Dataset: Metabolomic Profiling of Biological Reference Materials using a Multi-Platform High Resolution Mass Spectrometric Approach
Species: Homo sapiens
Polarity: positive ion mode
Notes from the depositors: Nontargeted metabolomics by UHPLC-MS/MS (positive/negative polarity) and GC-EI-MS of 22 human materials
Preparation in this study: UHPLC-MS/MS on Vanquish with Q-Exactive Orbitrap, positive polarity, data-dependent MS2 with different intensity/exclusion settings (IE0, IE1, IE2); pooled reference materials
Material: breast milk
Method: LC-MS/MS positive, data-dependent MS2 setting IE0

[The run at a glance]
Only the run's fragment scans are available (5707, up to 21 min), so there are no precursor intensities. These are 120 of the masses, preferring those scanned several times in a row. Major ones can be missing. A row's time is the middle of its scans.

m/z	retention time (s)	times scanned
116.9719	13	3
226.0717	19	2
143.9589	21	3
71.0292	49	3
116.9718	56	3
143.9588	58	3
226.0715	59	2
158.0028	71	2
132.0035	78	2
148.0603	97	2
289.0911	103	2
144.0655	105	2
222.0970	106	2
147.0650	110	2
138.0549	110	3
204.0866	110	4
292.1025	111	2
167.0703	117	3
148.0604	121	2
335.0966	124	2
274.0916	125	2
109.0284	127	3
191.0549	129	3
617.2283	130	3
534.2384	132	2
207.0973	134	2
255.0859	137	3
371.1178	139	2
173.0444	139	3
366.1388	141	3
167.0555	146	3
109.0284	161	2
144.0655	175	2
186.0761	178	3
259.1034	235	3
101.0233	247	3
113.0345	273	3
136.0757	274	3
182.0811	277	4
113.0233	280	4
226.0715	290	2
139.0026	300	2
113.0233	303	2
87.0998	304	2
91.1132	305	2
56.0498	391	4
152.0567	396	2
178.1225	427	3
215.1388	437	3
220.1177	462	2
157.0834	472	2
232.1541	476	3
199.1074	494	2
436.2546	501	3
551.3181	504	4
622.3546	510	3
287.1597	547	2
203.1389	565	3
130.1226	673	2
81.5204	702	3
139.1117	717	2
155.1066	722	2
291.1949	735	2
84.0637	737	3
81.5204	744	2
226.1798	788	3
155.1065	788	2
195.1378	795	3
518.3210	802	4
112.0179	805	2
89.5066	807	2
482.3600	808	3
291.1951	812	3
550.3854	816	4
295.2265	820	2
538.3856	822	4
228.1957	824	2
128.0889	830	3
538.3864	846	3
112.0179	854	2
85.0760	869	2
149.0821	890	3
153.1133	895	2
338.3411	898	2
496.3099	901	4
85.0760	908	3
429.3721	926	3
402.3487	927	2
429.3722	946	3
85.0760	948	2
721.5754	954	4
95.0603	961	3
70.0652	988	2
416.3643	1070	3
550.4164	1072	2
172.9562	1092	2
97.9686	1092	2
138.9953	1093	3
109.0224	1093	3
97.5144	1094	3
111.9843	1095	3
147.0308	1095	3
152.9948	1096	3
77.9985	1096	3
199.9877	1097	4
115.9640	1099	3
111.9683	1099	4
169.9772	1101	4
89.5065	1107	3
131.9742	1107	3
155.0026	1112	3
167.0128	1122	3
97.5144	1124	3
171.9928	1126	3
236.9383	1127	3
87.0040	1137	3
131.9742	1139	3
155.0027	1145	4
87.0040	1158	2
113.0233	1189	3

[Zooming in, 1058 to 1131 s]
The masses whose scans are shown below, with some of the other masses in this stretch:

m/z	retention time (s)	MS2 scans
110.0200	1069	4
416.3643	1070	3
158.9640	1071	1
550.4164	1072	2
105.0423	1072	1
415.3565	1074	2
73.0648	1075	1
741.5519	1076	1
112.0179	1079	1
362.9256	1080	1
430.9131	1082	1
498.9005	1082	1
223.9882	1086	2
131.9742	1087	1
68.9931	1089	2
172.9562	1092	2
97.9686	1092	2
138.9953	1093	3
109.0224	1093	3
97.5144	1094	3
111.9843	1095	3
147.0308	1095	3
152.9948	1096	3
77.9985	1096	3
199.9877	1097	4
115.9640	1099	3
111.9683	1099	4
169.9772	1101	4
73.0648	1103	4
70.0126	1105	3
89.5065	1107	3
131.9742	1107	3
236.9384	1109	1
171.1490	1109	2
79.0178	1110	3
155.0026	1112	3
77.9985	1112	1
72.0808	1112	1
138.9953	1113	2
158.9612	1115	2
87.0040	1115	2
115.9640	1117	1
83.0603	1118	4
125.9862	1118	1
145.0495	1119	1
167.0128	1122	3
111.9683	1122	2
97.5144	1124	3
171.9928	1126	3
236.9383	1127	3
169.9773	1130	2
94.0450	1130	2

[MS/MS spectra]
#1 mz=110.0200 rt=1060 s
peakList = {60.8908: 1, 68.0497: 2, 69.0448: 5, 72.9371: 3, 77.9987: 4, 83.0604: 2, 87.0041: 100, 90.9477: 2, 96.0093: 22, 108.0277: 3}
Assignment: Reads as inorganic or metal-containing ion. A better scan would help confirm this. (p = 0.90)

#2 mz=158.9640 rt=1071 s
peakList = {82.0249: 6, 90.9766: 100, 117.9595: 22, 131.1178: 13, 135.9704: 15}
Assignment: Reads as salt cluster ion. (p = 0.80)

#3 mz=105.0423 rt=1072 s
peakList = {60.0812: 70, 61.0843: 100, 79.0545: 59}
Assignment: Composition C4H6N2Na+; not identified further. Another ion of the same compound would help confirm this.

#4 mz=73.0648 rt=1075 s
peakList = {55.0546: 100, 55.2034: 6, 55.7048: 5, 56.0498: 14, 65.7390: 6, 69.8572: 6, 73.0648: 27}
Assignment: C4H9O+; most likely C4H8O as [M+H]+. No structure assigned. (p = 0.95). Class: Organooxygen compounds.
Peak assignments: 55.0546: C4H7+ (H2O lost) | 73.0648: precursor
Structure candidates for C4H8O [M+H]+, most likely first: 2-methylpropanal, CC(C)C=O 0.29 | Butanone, CCC(C)=O 0.16 | Butanal, CCCC=O 0.14 | none of these 0.41

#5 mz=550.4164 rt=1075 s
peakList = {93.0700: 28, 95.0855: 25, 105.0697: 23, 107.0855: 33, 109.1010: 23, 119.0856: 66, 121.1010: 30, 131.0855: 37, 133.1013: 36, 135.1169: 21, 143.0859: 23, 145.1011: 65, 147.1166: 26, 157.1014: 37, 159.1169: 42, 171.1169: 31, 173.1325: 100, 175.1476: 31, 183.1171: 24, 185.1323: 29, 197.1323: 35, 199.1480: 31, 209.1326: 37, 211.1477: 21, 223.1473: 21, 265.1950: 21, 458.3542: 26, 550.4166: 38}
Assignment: By mass alone: 173.1325 C13H17+, 171.1169 C13H15+, 159.1169 C12H15+, 157.1014 C12H13+, 147.1166 C11H15+, 145.1011 C11H13+, 143.0859 C11H11+, 135.1169 C10H15+, 133.1013 C10H13+, 131.0855 C10H11+, 121.1010 C9H13+, 119.0856 C9H11+, 109.1010 C8H13+, 107.0855 C8H11+, 105.0697 C8H9+, 95.0855 C7H11+, 93.0700 C7H9+. No formula scored well. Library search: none.

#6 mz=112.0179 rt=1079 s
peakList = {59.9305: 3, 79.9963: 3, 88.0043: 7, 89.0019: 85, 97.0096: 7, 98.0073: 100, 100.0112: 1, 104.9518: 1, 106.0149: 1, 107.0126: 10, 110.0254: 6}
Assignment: Reads as inorganic or metal-containing ion. A better scan would help confirm this. (p = 0.78)

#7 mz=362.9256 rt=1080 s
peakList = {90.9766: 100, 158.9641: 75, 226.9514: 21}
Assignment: Reads as salt cluster ion. (p = 0.80)

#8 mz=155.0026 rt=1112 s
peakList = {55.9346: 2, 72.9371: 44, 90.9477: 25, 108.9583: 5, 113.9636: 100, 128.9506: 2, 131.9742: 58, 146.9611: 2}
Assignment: Reads as inorganic or metal-containing ion. (p = 0.80)

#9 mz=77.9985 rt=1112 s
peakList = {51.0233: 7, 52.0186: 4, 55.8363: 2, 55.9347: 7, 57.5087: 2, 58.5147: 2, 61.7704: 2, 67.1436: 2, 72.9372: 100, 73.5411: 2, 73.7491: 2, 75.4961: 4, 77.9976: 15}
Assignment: Reads as inorganic or metal-containing ion. (p = 0.80)

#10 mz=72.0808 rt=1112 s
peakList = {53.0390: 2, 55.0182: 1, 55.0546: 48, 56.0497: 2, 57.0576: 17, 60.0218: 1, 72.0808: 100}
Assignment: C4H10N+; most likely C4H9N as [M+H]+. No structure assigned. (p = 0.92).
Peak assignments: 55.0546: C4H7+ (NH3 lost) | 72.0808: precursor
Structure candidates, most likely first: Pyrrolidine, C1CCNC1 as [M+H]+ 0.25 | 1-amino-2-methylpropan-2-ol, CC(C)(O)CN as [M+H-H2O]+ 0.05 | none of these 0.70

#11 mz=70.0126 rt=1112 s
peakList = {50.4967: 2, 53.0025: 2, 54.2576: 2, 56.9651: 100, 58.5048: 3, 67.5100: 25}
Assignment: Reads as inorganic or metal-containing ion. A better scan would help confirm this. (p = 0.78)

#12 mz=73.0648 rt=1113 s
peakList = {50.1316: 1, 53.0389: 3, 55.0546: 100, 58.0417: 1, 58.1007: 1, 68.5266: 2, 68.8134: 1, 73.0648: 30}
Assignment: C4H9O+; most likely C4H8O as [M+H]+. No structure assigned. (p = 0.95). Class: Organooxygen compounds.
Peak assignments: 55.0546: C4H7+ (H2O lost) | 73.0648: precursor
Structure candidates for C4H8O [M+H]+, most likely first: Butanone, CCC(C)=O 0.41 | 2-methylpropanal, CC(C)C=O 0.11 | none of these 0.48

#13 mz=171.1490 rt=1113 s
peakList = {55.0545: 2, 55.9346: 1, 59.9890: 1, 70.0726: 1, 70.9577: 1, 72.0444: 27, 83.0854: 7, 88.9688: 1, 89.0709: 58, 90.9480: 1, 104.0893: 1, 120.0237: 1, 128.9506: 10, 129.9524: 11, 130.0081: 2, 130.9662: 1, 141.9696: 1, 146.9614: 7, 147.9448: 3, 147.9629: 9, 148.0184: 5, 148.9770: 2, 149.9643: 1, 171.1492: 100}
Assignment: C9H19N2O+; most likely C9H18N2O as [M+H]+. No structure assigned. A better scan would help confirm this. (p = 0.91).
Peak assignments: 72.0444: C3H6NO+ (C6H13N lost) | 83.0854: C6H11+ (C3H8N2O lost) | 89.0709: C3H9N2O+ (C6H10 lost) | 171.1492: precursor
Structure candidates for C9H18N2O [M+H]+, most likely first: 3-Cyclohexyl-1,1-dimethylurea, CN(C)C(=O)NC1CCCCC1 0.17 | none of these 0.83

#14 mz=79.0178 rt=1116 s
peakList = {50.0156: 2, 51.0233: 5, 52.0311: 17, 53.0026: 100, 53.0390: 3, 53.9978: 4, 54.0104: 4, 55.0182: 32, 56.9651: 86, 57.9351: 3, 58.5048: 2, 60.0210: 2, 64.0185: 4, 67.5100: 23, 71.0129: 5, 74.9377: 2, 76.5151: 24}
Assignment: Composition C5H3O+; not identified further. Possibly formed in the source.

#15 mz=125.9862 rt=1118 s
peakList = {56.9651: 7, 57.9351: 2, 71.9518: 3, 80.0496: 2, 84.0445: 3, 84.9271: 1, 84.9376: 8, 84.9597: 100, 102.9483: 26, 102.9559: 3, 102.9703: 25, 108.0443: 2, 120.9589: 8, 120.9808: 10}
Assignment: Reads as inorganic or metal-containing ion. (p = 0.80)

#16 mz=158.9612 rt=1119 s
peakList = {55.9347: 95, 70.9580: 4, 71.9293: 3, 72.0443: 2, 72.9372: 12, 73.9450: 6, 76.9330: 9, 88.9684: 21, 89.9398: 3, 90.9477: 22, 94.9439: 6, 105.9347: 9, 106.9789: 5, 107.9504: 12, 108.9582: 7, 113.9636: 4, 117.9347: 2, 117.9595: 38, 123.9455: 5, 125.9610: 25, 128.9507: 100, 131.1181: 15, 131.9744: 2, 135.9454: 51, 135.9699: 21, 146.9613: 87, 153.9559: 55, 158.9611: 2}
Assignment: Reads as inorganic or metal-containing ion. (p = 0.80)

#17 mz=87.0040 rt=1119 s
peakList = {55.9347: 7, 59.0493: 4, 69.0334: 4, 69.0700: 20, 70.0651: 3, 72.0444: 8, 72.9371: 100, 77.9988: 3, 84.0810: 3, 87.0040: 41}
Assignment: No formula scored well. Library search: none.

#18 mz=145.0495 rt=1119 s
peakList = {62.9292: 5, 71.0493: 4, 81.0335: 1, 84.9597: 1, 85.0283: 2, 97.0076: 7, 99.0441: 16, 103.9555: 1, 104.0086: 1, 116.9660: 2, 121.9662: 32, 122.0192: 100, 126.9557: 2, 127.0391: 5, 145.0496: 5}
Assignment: Composition C6H9O4+; not identified further. Much of the strong signal is not assigned to this ion.

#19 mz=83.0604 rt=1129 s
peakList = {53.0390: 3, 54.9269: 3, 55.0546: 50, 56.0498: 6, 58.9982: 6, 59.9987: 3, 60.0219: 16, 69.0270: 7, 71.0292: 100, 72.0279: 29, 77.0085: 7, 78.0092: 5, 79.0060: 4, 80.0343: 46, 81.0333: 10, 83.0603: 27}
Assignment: C4H7N2+; most likely C4H6N2 as [M+H]+. No structure assigned. Much of the strong signal is not assigned to this ion.

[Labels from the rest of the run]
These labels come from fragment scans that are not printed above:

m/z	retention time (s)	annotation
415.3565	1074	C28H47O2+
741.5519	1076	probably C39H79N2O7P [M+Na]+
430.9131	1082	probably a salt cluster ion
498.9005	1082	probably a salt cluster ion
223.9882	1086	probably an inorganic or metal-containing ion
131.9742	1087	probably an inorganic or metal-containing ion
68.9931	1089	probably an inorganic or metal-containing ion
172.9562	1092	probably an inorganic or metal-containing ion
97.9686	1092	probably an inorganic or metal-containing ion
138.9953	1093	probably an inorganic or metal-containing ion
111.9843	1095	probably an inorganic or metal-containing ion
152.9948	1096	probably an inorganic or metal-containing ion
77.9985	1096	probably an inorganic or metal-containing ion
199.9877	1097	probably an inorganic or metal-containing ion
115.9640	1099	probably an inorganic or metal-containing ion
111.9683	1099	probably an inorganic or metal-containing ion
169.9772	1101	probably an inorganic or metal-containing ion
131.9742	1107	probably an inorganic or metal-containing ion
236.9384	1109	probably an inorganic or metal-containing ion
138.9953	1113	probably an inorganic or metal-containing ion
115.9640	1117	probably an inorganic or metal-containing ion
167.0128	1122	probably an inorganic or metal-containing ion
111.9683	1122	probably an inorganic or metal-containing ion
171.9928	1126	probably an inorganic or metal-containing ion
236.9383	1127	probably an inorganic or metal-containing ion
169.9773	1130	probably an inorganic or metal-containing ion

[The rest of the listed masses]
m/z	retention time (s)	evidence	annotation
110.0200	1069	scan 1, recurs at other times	probably an inorganic or metal-containing ion (perhaps background, or a peak's tail)
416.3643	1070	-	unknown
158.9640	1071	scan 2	probably a salt cluster ion
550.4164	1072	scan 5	unknown
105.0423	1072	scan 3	probably C4H6N2Na+
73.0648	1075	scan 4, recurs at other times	probably C4H8O [M+H]+ (perhaps background, or a peak's tail)
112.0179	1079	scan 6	probably an inorganic or metal-containing ion
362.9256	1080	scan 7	probably a salt cluster ion
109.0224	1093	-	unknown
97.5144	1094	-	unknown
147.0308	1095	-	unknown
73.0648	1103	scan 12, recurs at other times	probably C4H8O [M+H]+ (perhaps background, or a peak's tail)
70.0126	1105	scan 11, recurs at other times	probably an inorganic or metal-containing ion (perhaps background, or a peak's tail)
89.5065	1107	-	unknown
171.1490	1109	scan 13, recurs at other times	probably C9H18N2O [M+H]+ (perhaps background, or a peak's tail)
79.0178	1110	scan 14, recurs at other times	probably C5H3O+ (perhaps background, or a peak's tail)
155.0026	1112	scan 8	probably an inorganic or metal-containing ion
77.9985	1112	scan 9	probably an inorganic or metal-containing ion
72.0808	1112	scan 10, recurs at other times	probably C4H9N [M+H]+ (perhaps background, or a peak's tail)
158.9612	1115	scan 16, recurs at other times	probably an inorganic or metal-containing ion (perhaps background, or a peak's tail)
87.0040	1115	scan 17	unknown
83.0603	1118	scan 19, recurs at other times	probably C4H6N2 [M+H]+ (the spectrum may be mixed) (perhaps background, or a peak's tail)
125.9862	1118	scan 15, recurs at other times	probably an inorganic or metal-containing ion (perhaps background, or a peak's tail)
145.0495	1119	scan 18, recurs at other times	probably C6H9O4+ (the spectrum may be mixed) (perhaps background, or a peak's tail)
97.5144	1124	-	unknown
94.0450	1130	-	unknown